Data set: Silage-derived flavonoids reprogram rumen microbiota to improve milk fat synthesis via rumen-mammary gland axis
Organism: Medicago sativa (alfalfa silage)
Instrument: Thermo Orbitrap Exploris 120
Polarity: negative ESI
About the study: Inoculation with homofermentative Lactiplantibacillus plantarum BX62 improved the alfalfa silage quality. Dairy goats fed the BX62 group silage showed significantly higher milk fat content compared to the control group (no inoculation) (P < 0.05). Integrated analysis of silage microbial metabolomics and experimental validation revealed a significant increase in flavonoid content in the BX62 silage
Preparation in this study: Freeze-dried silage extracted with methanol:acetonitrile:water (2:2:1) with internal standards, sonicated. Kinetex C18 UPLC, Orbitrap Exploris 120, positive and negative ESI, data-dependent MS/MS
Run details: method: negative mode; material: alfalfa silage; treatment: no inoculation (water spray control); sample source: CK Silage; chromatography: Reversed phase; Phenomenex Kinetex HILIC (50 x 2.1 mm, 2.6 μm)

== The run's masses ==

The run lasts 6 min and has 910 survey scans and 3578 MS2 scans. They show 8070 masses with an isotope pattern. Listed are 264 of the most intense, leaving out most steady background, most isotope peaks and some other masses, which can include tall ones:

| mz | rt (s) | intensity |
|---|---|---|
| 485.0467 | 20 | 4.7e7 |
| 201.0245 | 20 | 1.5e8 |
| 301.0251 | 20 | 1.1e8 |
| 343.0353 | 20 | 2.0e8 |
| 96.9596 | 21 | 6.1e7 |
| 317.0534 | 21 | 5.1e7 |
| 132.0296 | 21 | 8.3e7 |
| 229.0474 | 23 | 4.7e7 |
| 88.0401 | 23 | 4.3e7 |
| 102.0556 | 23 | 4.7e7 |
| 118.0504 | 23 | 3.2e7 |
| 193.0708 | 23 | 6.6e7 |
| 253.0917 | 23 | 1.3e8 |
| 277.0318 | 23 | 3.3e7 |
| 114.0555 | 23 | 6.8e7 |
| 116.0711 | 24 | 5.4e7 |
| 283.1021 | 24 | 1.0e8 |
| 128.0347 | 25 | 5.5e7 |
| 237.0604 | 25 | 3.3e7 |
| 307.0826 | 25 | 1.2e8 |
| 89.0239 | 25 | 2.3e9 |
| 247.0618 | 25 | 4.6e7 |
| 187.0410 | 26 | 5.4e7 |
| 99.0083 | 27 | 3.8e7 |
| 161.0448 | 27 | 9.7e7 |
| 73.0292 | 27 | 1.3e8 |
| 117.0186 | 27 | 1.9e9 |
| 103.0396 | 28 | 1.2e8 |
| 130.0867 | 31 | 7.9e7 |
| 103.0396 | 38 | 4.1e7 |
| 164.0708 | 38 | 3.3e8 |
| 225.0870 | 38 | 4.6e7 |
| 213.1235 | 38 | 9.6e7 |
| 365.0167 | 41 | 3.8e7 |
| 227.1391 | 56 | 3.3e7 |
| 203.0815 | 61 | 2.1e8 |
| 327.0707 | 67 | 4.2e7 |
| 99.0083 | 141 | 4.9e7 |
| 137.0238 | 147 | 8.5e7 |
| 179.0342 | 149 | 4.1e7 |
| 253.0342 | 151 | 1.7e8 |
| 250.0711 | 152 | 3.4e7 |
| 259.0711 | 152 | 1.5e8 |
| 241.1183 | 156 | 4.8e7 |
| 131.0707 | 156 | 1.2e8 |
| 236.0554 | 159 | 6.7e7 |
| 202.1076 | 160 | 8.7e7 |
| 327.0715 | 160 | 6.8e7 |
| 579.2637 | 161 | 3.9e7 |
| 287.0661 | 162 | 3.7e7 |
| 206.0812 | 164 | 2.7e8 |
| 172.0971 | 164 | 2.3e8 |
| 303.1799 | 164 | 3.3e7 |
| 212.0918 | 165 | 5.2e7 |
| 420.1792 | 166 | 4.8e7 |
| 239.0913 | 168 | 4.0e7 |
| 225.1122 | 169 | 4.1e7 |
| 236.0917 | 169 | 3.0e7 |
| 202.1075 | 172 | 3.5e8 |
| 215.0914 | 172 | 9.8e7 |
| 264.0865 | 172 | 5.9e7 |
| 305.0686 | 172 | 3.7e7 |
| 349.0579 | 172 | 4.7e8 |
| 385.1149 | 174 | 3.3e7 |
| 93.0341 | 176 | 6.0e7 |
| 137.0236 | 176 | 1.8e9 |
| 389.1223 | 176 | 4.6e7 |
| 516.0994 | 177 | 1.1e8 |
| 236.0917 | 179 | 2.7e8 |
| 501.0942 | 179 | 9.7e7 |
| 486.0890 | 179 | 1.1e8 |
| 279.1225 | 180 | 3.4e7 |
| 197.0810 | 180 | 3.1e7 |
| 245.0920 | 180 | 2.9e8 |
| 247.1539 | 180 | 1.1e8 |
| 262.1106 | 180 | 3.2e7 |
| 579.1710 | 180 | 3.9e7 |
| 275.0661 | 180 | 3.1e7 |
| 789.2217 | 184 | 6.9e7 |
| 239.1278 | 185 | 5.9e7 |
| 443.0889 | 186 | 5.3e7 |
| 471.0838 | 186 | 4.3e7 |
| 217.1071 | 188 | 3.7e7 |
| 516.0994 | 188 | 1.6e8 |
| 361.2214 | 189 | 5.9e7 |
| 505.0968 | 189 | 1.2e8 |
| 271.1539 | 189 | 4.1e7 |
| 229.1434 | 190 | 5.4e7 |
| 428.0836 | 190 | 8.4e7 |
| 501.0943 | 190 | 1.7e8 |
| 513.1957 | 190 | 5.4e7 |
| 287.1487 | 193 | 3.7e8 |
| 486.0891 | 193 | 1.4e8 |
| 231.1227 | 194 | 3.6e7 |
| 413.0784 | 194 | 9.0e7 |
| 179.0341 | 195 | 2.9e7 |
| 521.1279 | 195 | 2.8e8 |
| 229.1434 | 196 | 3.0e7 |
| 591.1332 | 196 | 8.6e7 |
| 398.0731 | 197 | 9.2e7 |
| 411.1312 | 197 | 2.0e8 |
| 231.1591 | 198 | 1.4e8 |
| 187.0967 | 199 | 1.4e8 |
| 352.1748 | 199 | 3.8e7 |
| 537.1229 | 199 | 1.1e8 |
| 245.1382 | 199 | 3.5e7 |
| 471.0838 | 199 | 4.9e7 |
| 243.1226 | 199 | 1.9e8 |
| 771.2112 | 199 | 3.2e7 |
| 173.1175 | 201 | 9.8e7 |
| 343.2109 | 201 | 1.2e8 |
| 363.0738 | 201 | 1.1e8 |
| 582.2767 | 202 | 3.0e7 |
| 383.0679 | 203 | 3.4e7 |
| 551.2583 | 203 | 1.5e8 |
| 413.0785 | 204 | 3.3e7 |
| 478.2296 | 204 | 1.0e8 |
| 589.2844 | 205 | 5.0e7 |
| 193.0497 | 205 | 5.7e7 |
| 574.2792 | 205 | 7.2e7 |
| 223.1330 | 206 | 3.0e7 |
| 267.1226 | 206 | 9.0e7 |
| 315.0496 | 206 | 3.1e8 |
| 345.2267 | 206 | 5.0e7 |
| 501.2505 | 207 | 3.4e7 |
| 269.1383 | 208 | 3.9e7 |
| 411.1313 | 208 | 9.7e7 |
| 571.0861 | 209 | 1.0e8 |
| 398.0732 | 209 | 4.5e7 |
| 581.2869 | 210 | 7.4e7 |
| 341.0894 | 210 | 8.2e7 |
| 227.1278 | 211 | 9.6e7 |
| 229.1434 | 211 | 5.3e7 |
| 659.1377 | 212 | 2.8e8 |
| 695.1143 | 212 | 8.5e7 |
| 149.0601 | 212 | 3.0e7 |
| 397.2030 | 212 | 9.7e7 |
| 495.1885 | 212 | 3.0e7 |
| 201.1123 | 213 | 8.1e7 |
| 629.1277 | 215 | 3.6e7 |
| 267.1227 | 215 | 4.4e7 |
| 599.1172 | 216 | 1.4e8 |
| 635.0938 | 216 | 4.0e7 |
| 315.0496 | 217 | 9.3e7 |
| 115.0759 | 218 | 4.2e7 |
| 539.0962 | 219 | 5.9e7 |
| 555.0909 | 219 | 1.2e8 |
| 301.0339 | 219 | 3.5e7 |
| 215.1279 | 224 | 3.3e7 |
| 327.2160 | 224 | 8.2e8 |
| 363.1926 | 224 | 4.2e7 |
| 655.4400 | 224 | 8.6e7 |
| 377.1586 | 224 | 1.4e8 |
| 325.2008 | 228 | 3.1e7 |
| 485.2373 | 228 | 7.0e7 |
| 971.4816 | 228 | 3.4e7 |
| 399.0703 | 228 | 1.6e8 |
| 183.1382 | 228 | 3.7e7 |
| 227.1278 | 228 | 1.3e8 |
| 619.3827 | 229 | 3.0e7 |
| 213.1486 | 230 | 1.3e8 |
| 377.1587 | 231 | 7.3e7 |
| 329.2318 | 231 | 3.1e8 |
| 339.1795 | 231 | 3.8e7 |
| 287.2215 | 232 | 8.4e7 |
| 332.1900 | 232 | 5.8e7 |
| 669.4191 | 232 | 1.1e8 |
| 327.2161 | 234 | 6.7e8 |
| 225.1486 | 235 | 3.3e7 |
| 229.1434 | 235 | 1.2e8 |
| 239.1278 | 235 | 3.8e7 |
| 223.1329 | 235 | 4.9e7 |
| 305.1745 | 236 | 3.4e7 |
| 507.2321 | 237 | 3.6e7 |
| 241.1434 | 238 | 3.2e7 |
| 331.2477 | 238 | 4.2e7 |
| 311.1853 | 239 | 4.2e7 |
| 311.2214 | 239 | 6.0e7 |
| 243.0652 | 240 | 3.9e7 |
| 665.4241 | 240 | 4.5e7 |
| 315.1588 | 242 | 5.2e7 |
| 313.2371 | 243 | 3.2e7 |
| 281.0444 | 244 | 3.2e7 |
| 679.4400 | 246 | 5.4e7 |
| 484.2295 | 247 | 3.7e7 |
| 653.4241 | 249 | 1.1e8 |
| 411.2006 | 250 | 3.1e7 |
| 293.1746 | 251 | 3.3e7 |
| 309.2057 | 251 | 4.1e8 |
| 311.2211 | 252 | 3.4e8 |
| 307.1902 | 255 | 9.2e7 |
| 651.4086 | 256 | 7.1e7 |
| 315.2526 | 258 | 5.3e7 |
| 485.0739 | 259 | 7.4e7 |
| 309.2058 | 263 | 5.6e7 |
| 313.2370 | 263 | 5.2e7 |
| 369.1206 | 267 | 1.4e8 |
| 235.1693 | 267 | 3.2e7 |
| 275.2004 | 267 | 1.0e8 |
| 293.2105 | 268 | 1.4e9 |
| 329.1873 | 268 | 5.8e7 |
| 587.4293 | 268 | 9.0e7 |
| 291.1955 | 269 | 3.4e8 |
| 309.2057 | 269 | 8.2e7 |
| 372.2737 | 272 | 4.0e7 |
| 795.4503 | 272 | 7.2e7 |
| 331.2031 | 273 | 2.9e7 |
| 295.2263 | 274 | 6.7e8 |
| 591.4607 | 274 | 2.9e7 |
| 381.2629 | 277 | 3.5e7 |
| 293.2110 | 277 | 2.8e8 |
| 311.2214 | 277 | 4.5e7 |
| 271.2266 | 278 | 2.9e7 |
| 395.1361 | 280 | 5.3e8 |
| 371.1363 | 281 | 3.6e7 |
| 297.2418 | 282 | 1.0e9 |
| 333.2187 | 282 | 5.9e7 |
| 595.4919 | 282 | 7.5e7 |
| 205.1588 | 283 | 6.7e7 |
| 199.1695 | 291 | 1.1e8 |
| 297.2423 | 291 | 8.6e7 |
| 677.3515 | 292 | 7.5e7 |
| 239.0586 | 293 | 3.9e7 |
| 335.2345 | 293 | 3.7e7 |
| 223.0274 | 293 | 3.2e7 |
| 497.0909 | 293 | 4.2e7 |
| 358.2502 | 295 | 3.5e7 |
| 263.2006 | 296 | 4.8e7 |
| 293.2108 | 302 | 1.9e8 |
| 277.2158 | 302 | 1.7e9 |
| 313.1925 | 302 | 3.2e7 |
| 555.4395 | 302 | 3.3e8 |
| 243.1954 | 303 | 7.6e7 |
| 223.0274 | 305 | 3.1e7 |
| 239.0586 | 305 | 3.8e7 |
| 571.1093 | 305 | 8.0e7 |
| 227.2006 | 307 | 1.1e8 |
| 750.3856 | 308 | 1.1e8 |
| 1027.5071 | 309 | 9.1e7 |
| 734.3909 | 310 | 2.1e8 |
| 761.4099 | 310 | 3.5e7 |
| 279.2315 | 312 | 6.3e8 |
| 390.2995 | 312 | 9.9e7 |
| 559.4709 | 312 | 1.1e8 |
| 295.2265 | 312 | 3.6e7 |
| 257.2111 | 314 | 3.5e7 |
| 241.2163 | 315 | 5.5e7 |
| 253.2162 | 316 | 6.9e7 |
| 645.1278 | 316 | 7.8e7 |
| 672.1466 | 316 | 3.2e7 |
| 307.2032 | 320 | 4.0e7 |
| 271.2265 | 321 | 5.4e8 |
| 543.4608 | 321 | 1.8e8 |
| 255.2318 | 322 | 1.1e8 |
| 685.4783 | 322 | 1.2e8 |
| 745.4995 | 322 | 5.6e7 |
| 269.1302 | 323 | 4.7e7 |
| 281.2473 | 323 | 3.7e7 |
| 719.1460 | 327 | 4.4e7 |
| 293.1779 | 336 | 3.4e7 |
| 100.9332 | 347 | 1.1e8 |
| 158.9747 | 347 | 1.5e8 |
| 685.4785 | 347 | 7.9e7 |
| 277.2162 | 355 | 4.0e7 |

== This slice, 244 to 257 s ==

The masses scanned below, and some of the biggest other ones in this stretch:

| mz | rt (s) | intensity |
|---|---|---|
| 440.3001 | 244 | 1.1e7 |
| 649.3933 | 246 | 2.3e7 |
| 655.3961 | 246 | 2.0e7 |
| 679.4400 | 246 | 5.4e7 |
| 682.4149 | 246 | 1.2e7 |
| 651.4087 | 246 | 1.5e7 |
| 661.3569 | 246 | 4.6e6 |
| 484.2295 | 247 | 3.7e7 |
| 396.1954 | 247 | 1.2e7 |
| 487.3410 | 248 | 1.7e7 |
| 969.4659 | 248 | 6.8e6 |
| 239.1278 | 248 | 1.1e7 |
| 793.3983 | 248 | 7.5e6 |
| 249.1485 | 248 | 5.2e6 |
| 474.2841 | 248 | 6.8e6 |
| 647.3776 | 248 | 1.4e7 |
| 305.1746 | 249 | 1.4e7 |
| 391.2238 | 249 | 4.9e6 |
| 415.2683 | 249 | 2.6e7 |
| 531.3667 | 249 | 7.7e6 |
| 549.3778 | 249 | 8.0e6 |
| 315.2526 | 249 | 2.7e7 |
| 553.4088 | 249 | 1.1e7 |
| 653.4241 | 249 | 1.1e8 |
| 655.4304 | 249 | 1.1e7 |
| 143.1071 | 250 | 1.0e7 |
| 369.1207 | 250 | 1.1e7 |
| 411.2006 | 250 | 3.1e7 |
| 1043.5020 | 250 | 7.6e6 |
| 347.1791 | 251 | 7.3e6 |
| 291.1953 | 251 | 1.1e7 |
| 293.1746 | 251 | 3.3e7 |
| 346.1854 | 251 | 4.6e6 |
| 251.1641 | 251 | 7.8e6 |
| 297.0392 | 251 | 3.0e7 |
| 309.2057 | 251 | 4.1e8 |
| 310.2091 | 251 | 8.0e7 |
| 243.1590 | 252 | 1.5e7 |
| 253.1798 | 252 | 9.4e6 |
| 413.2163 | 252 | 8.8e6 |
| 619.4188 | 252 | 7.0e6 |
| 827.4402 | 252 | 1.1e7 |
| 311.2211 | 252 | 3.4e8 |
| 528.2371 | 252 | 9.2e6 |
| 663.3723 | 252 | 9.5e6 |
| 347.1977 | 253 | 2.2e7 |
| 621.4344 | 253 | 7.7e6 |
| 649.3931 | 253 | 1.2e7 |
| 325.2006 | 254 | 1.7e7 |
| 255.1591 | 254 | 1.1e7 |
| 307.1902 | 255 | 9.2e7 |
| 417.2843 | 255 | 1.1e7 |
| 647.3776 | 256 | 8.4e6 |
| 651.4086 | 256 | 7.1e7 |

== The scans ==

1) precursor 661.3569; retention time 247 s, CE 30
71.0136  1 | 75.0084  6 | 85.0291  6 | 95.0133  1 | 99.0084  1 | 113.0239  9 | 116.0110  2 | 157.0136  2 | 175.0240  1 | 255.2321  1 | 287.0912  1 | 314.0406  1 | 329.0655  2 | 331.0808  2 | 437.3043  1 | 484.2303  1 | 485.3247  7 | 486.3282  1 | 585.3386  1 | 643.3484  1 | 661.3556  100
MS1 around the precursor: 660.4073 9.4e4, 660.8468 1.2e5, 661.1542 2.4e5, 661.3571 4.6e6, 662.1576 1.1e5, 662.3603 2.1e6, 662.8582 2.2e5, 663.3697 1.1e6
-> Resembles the [M-H]- spectrum of Olean-12-en-28-oic acid, 3-(beta-D-glucopyranuronosyloxy)-23-hydroxy-, (3beta,5xi,9xi,18xi)- (CC1(C)CCC2(C(=O)O)CCC3(C)C(=CCC4C5(C)CCC(OC6OC(C(=O)O)C(O)C(O)C6O)C(C)(CO)C5CCC43C)C2C1, m/z 647.3801); the precursor differs by +O -H2. (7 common, 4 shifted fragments) Ion C36H53O11-, neutral C36H54O11. The scaffold is a hypothesis.
Assigned peaks: m/z 71.0136 C3H3O2-; m/z 75.0084 C2H3O3-; m/z 85.0291 C4H5O2-; m/z 99.0084 C4H3O3-; m/z 113.0239 C5H5O3-; m/z 157.0136 C6H5O5-; m/z 175.0240 C6H7O6-; m/z 437.3043 C29H41O3-; m/z 485.3247 C30H45O5-; m/z 661.3556 precursor

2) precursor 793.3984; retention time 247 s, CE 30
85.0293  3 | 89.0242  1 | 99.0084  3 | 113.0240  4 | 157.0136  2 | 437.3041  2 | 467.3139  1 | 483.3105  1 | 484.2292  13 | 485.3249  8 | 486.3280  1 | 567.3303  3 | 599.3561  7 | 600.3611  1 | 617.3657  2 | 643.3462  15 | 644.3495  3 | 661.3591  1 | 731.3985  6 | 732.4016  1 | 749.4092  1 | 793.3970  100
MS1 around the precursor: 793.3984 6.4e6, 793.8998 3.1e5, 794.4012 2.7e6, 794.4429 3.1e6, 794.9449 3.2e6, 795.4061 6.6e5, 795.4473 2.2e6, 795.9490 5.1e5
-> Ion C41H61O15-, likely [M-H]- of C41H62O15; structure open.
Assigned peaks: m/z 85.0293 C4H5O2-; m/z 89.0242 C3H5O3-; m/z 99.0084 C4H3O3-; m/z 113.0240 C5H5O3-; m/z 157.0136 C6H5O5-; m/z 437.3041 C29H41O3-; m/z 467.3139 C30H43O4-; m/z 483.3105 C30H43O5-; m/z 484.2292 C24H36O10-•; m/z 485.3249 C30H45O5-; m/z 567.3303 C34H47O7-; m/z 599.3561 C35H51O8-; m/z 617.3657 C35H53O9-; m/z 643.3462 C36H51O10-; m/z 731.3985 C40H59O12- (CH2O3 lost); m/z 749.4092 C40H61O13- (CO2 lost); m/z 793.3970 precursor

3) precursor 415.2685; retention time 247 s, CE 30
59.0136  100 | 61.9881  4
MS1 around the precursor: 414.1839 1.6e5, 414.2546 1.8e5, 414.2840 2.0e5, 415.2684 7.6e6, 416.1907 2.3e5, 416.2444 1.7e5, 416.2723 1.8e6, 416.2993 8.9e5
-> Level 4: C22H39O7-.
Assigned peaks: m/z 59.0136 C2H3O2-

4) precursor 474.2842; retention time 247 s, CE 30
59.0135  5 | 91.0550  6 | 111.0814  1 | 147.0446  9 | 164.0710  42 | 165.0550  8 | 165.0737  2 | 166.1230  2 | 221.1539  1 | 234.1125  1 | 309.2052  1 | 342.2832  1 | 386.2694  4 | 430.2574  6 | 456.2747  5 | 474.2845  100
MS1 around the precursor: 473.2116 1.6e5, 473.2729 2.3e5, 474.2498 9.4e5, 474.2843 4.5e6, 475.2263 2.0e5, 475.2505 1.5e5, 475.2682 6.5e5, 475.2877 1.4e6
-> Ion C27H40NO6-, likely [M-H]- of C27H41NO6; structure open.
Assigned peaks: m/z 59.0135 C2H3O2-; m/z 91.0550 C7H7-; m/z 147.0446 C9H7O2-; m/z 164.0710 C9H10NO2-; m/z 165.0550 C9H9O3-; m/z 166.1230 C10H16NO-; m/z 386.2694 C24H36NO3- (C3H4O3 lost); m/z 430.2574 C25H36NO5- (C2H4O lost); m/z 456.2747 C27H38NO5- (H2O lost); m/z 474.2845 precursor

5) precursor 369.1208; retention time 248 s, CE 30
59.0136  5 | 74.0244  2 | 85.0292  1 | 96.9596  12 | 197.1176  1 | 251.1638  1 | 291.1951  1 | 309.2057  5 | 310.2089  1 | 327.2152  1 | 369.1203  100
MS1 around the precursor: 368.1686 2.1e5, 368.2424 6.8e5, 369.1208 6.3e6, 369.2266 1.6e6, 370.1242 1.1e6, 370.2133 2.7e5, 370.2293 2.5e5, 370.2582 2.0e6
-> Ion C14H25O9S-, likely [M-H]- of C14H26O9S; structure open.
Assigned peaks: m/z 59.0136 C2H3O2-; m/z 85.0292 C4H5O2-; m/z 96.9596 HO4S-; m/z 197.1176 C11H17O3-; m/z 369.1203 precursor
Ranked candidates for C14H26O9S [M-H]-: C=CC(CCCCC)OC1OC(CO)C(O)C(OS(=O)(=O)O)C1O (in silico): 9%; C=CC(CCCCC)OC1OC(COS(=O)(=O)O)C(O)C(O)C1O: 6%; C=CCCCCCCOC1OC(COS(=O)(=O)O)C(O)C(O)C1O: 4%; C=CC(CCCCC)OC1OC(CO)C(O)C(O)C1OS(=O)(=O)O (in silico): 3%; none of these: 78%

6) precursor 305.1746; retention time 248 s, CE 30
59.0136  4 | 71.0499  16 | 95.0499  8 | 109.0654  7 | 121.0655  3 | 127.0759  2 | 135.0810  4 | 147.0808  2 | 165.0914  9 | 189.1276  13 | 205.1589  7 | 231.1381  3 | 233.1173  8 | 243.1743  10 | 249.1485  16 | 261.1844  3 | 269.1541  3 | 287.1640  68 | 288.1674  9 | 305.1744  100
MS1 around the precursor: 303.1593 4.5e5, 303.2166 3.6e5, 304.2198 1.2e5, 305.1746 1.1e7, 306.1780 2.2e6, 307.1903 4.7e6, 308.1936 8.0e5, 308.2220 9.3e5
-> Composition C18H25O4-; not identified further.
Assigned peaks: m/z 59.0136 C2H3O2-; m/z 71.0499 C4H7O-; m/z 95.0499 C6H7O-; m/z 109.0654 C7H9O-; m/z 135.0810 C9H11O-; m/z 165.0914 C10H13O2-; m/z 189.1276 C13H17O-; m/z 205.1589 C14H21O-; m/z 233.1173 C14H17O3- (C4H8O lost); m/z 243.1743 C17H23O- (CH2O3 lost); m/z 249.1485 C15H21O3- (C3H4O lost); m/z 261.1844 C17H25O2- (CO2 lost); m/z 269.1541 C18H21O2- (2 H2O lost); m/z 287.1640 C18H23O3- (H2O lost); m/z 305.1744 precursor

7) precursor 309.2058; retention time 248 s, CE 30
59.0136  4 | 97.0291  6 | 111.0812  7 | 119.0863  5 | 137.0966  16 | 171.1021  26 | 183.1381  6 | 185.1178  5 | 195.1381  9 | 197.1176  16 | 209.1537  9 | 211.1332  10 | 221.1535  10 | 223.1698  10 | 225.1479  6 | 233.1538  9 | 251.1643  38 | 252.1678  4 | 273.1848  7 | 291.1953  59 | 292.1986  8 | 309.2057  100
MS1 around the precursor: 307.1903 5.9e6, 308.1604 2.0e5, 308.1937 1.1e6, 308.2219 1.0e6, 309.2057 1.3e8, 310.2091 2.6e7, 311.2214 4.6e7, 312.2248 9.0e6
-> Composition C18H29O4-; not identified further.
Assigned peaks: m/z 59.0136 C2H3O2-; m/z 97.0291 C5H5O2-; m/z 111.0812 C7H11O-; m/z 119.0863 C9H11-; m/z 137.0966 C9H13O-; m/z 171.1021 C9H15O3-; m/z 183.1381 C11H19O2-; m/z 185.1178 C10H17O3-; m/z 195.1381 C12H19O2-; m/z 197.1176 C11H17O3-; m/z 209.1537 C13H21O2-; m/z 211.1332 C12H19O3- (C6H10O lost); m/z 221.1535 C14H21O2- (C4H8O2 lost); m/z 223.1698 C14H23O2- (C4H6O2 lost); m/z 225.1479 C13H21O3- (C5H8O lost); m/z 233.1538 C15H21O2- (C3H8O2 lost); m/z 251.1643 C15H23O3- (C3H6O lost); m/z 273.1848 C18H25O2- (2 H2O lost); m/z 291.1953 C18H27O3- (H2O lost); m/z 309.2057 precursor

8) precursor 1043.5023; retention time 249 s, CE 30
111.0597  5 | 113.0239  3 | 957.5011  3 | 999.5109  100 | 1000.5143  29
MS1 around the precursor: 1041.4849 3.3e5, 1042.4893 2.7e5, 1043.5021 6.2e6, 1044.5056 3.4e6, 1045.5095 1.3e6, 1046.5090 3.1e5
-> Ion C51H79O22-, likely [M-H]- of C51H80O22; structure open.
Assigned peaks: m/z 999.5109 C50H79O20- (CO2 lost)

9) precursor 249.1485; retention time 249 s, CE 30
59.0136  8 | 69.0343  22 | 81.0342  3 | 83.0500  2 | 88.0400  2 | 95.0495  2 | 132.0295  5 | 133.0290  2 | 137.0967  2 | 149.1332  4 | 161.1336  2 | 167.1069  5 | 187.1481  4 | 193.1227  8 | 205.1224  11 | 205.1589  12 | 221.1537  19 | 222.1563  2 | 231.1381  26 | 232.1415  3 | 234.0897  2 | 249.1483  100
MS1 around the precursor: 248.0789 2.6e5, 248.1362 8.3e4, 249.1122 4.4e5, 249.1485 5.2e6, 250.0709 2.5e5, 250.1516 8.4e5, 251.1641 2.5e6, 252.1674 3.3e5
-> Appears at about the same time as scan 6, which has this ion among its fragments, so it may be a piece formed before the scan. Going by this scan only: Composition C15H21O3-; not identified further.
Assigned peaks: m/z 59.0136 C2H3O2-; m/z 69.0343 C4H5O-; m/z 81.0342 C5H5O-; m/z 83.0500 C5H7O-; m/z 95.0495 C6H7O-; m/z 133.0290 C8H5O2-; m/z 137.0967 C9H13O-; m/z 149.1332 C11H17-; m/z 161.1336 C12H17- (C3H4O3 lost); m/z 167.1069 C10H15O2- (C5H6O lost); m/z 187.1481 C14H19- (CH2O3 lost); m/z 193.1227 C12H17O2- (C3H4O lost); m/z 205.1224 C13H17O2- (C2H4O lost); m/z 205.1589 C14H21O- (CO2 lost); m/z 221.1537 C14H21O2- (CO lost); m/z 231.1381 C15H19O2- (H2O lost); m/z 249.1483 precursor

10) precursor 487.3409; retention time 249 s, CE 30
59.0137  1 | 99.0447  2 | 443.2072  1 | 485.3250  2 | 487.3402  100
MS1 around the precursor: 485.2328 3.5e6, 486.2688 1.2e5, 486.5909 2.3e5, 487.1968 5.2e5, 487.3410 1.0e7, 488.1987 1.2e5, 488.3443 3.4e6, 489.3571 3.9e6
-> Composition C30H47O5-; not identified further.
Assigned peaks: m/z 59.0137 C2H3O2-; m/z 99.0447 C5H7O2-; m/z 487.3402 precursor

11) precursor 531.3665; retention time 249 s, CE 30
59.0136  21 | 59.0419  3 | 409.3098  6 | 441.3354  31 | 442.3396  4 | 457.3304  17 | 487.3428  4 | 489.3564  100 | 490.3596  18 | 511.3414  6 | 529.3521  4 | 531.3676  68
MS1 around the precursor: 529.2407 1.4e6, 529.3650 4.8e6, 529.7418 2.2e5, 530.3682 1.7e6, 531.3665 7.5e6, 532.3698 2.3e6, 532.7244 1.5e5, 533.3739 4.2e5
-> Composition C32H51O6-; not identified further.
Assigned peaks: m/z 59.0136 C2H3O2-; m/z 409.3098 C28H41O2-; m/z 441.3354 C29H45O3- (C3H6O3 lost); m/z 457.3304 C29H45O4- (C3H6O2 lost); m/z 489.3564 C30H49O5- (C2H2O lost); m/z 531.3676 precursor

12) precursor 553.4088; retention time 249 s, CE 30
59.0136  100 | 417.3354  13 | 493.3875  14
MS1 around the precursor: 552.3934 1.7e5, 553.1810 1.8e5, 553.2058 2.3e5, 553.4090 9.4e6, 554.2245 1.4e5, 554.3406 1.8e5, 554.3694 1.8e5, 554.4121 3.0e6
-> Ion formula probably C32H57O7-.
Assigned peaks: m/z 59.0136 C2H3O2-; m/z 417.3354 C27H45O3-; m/z 493.3875 C30H53O5- (C2H4O2 lost)

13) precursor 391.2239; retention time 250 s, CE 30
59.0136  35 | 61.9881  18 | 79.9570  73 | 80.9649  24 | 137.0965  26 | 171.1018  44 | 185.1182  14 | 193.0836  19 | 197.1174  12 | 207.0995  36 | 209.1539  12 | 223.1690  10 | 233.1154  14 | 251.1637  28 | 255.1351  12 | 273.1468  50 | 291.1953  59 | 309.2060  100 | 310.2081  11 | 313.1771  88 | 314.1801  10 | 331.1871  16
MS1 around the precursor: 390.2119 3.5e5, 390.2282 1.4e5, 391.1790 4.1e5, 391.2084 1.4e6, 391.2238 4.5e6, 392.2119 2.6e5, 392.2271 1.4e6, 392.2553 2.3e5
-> Composition C20H36ClO5-; not identified further. Another ion of the same compound would help confirm this.
Assigned peaks: m/z 59.0136 C2H3O2-; m/z 137.0965 C9H13O-; m/z 171.1018 C9H15O3-; m/z 185.1182 C10H17O3-; m/z 197.1174 C11H17O3-; m/z 209.1539 C13H21O2-; m/z 223.1690 C14H23O2-; m/z 255.1351 C11H24ClO4-; m/z 291.1953 C18H27O3-; m/z 309.2060 C18H29O4-; m/z 313.1771 C14H30ClO5- (C6H6 lost)

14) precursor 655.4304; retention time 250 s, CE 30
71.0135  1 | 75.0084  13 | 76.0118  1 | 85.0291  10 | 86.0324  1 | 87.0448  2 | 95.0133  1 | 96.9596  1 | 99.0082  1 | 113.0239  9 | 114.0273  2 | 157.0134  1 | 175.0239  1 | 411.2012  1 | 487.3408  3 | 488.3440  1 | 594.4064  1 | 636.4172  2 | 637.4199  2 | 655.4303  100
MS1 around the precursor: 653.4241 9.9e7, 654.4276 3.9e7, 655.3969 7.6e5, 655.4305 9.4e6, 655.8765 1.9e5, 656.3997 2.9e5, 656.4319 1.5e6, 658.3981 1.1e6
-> Ion formula probably C36H61O10-. The selected precursor is its M+2 isotope peak.

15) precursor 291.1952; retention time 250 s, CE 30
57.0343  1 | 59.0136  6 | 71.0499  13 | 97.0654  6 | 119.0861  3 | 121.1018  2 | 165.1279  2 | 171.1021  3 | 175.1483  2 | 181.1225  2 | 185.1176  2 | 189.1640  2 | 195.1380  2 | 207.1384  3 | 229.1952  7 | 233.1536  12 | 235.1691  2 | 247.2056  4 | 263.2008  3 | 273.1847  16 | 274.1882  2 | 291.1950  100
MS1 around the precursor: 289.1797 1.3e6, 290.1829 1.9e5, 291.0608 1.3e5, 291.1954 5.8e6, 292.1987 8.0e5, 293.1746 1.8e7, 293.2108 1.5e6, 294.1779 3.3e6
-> Elutes with scan 7, and together they fit one molecule, C18H30O4, as [M-H]- there and [M-H-H2O]- here. So this ion is probably C18H27O3-.
Assigned peaks: m/z 57.0343 C3H5O-; m/z 59.0136 C2H3O2-; m/z 71.0499 C4H7O-; m/z 97.0654 C6H9O-; m/z 119.0861 C9H11-; m/z 121.1018 C9H13-; m/z 165.1279 C11H17O-; m/z 171.1021 C9H15O3-; m/z 175.1483 C13H19-; m/z 181.1225 C11H17O2-; m/z 185.1176 C10H17O3-; m/z 189.1640 C14H21-; m/z 195.1380 C12H19O2- (C6H8O lost); m/z 207.1384 C13H19O2- (C5H8O lost); m/z 229.1952 C17H25- (CH2O3 lost); m/z 233.1536 C15H21O2- (C3H6O lost); m/z 235.1691 C15H23O2- (C3H4O lost); m/z 247.2056 C17H27O- (CO2 lost); m/z 263.2008 C17H27O2- (CO lost); m/z 273.1847 C18H25O2- (H2O lost); m/z 291.1950 precursor

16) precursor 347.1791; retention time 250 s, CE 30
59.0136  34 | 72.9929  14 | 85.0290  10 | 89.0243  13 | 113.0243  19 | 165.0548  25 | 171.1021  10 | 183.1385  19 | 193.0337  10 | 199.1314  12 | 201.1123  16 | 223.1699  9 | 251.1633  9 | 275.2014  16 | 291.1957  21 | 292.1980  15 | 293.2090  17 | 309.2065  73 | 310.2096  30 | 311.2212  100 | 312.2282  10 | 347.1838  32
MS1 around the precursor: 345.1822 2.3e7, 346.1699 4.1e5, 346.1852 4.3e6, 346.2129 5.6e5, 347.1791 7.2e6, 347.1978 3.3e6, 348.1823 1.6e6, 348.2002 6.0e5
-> Ion C18H30ClO4-, likely [M+Cl]- of C18H30O4; structure open. The selected precursor is its M+2 isotope peak.

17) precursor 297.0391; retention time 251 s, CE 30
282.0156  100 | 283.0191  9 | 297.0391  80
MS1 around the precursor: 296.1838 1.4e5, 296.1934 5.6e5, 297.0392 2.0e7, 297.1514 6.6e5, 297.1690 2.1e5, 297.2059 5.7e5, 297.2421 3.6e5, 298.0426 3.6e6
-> Ion C16H9O6-, likely [M-H]- of C16H10O6; structure open.
Ranked candidates for C16H10O6 [M-H]-: 8,9-dihydroxy-10-methoxy-[1]benzofuro[3,2-c]chromen-6-one, COc1c(O)c(O)cc2c1oc1c3ccccc3oc(=O)c21: 8%; Sativol, COc1ccc2c(oc(=O)c3c4ccc(O)cc4oc23)c1O: 6%; 4',5'-Dihydroxy-7-methoxy-5,2'-oxido-4-phenylcoumarin, COc1cc2oc(O)cc3c4cc(O)c(=O)cc4oc(c1)c23: 5%; 3'-Methoxycoumestrol, COc1cc2c(cc1O)oc1c3ccc(O)cc3oc(=O)c21: 4%; Trifoliol, COc1cc(O)c2c(c1)oc1c3ccc(O)cc3oc(=O)c12: 4%; none of these: 73%

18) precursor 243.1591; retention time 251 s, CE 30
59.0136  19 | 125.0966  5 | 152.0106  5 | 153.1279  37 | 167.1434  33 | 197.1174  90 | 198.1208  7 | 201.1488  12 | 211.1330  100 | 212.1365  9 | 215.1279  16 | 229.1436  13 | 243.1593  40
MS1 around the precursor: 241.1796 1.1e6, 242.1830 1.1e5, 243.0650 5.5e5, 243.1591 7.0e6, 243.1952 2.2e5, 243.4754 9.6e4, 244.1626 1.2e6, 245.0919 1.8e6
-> Ion C13H23O4-, likely [M-H]- of C13H24O4; structure open.
Assigned peaks: m/z 59.0136 C2H3O2-; m/z 125.0966 C8H13O-; m/z 153.1279 C10H17O- (C3H6O3 lost); m/z 167.1434 C11H19O- (C2H4O3 lost); m/z 197.1174 C11H17O3- (C2H6O lost); m/z 201.1488 C11H21O3- (C2H2O lost); m/z 211.1330 C12H19O3- (CH4O lost); m/z 215.1279 C11H19O4- (C2H4 lost); m/z 229.1436 C12H21O4- (CH2 lost); m/z 243.1593 precursor
Ranked candidates for C13H24O4 [M-H]-: 12-methoxy-12-oxododecanoic acid, COC(=O)CCCCCCCCCCC(=O)O: 13%; none of these: 87%

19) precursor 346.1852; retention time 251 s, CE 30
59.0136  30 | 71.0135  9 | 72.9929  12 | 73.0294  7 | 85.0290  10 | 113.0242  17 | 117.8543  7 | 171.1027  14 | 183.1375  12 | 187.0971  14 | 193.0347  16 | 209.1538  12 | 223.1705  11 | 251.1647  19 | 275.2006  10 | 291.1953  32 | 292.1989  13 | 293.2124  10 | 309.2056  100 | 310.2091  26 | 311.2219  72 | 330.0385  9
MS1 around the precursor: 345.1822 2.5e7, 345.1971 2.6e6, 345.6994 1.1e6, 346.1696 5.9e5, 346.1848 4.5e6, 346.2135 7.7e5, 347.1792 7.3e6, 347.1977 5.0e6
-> Ion C18H30ClO4-, likely [M+Cl]- of C18H30O4; structure open. The selected precursor is its M+1 isotope peak.

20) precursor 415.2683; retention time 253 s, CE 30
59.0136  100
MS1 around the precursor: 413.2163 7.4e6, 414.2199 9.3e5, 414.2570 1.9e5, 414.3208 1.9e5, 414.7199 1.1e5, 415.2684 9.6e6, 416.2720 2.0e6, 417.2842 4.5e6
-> Composition C22H39O7-; not identified further. Another ion of the same compound would help confirm this.
Assigned peaks: m/z 59.0136 C2H3O2-

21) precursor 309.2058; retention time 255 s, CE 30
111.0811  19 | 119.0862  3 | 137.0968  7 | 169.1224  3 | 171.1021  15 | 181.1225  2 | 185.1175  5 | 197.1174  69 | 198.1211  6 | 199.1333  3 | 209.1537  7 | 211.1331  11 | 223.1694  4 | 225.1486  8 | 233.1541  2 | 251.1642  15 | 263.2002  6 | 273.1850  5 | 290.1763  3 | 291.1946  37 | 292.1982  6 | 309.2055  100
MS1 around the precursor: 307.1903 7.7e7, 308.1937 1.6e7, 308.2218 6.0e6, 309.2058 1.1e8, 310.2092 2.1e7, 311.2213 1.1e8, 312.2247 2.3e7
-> Composition C18H29O4-; not identified further.
Assigned peaks: m/z 111.0811 C7H11O-; m/z 137.0968 C9H13O-; m/z 169.1224 C10H17O2-; m/z 171.1021 C9H15O3-; m/z 185.1175 C10H17O3-; m/z 197.1174 C11H17O3-; m/z 199.1333 C11H19O3-; m/z 209.1537 C13H21O2-; m/z 211.1331 C12H19O3- (C6H10O lost); m/z 223.1694 C14H23O2- (C4H6O2 lost); m/z 225.1486 C13H21O3- (C5H8O lost); m/z 251.1642 C15H23O3- (C3H6O lost); m/z 263.2002 C17H27O2- (CH2O2 lost); m/z 273.1850 C18H25O2- (2 H2O lost); m/z 291.1946 C18H27O3- (H2O lost); m/z 309.2055 precursor

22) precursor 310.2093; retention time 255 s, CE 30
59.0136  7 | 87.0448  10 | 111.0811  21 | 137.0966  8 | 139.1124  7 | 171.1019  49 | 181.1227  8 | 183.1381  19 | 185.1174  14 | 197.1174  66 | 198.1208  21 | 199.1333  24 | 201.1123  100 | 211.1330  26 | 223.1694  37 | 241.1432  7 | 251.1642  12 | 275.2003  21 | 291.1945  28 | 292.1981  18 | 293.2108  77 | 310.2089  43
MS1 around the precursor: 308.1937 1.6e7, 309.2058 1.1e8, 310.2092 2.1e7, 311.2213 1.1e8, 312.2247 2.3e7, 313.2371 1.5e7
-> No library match. Formula: undetermined. Precursor loses H2O to 292.1981. Small ions: 171.1019 C9H15O3-, 139.1124 C9H15O-, 111.0811 C7H11O-, 87.0448 C4H7O2-, 59.0136 C2H3O2-.

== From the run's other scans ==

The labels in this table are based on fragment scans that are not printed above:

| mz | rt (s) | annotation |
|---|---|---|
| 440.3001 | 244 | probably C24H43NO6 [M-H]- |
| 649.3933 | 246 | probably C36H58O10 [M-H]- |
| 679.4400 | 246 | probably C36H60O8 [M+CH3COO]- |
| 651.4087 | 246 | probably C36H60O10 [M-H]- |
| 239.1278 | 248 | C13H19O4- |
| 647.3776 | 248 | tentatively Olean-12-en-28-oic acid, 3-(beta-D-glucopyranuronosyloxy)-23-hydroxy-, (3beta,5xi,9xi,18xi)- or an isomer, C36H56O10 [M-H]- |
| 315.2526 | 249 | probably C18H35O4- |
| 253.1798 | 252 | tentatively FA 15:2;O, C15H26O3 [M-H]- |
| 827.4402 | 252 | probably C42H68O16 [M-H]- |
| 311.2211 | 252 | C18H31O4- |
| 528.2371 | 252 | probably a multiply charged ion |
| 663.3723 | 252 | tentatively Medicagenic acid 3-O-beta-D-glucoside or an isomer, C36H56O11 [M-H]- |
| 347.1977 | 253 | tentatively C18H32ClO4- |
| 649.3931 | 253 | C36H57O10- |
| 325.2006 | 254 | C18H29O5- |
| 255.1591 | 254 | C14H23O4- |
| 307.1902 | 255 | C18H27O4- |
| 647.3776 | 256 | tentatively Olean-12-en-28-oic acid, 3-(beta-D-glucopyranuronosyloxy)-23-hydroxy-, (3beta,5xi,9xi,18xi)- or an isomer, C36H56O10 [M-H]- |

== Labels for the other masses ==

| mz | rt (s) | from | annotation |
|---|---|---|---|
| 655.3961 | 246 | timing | probably [M+Cl]- of the molecule that gives 679.4400 (C36H60O8) |
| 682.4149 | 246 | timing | probably [M+NO3]- of the molecule that gives 679.4400 (C36H60O8) |
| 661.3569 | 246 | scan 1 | probably C36H54O11 [M-H]- |
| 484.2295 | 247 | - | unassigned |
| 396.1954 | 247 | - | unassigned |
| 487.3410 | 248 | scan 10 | C30H47O5- |
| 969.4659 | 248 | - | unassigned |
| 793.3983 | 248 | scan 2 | probably C41H62O15 [M-H]- |
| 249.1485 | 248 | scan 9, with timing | C15H21O3-, probably an in-source fragment of the molecule that gives 305.1746 (C18H25O4-) |
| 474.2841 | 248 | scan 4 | probably C27H41NO6 [M-H]- |
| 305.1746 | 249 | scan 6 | C18H25O4- |
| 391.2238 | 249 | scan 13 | probably C20H36ClO5- |
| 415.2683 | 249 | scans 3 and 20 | C22H39O7- |
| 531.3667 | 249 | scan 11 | C32H51O6- |
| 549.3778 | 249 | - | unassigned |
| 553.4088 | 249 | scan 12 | tentatively C32H57O7- |
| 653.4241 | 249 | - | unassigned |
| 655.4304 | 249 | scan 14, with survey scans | probably an isotope peak of 653.4241 |
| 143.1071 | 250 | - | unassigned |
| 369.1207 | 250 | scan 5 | probably C14H26O9S [M-H]- |
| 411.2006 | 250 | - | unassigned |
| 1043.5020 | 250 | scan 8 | probably C51H80O22 [M-H]- |
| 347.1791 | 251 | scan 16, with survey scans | probably an isotope peak of 345.1822 |
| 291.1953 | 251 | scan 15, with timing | probably [M-H-H2O]- of the molecule that gives 309.2057 (C18H30O4) |
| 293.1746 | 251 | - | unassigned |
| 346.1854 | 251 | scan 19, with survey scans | probably an isotope peak of 345.1822 |
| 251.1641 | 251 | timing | probably an in-source fragment of the molecule that gives 309.2057 (C18H30O4) |
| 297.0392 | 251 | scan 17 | probably C16H10O6 [M-H]- |
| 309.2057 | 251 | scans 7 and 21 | C18H29O4-, which with 291.1953, 619.4188 and 251.1641 fits [M-H]- of C18H30O4 |
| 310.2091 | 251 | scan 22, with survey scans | probably an isotope peak of 309.2057 |
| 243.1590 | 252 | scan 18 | probably C13H24O4 [M-H]- |
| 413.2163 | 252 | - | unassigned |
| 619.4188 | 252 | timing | probably [2M-H]- of the molecule that gives 309.2057 (C18H30O4) |
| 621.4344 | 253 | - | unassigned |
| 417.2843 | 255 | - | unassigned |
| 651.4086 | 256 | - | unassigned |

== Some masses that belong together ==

- At 246 s, 3 masses probably come from one molecule, C36H60O8: 679.4400 [M+CH3COO]-, 655.3961 [M+Cl]- and 682.4149 [M+NO3]-.
- At 251 s, 4 masses probably come from one molecule, C18H30O4: 309.2057 [M-H]-, 291.1953 [M-H-H2O]-, 619.4188 [2M-H]- and 251.1641 fragment.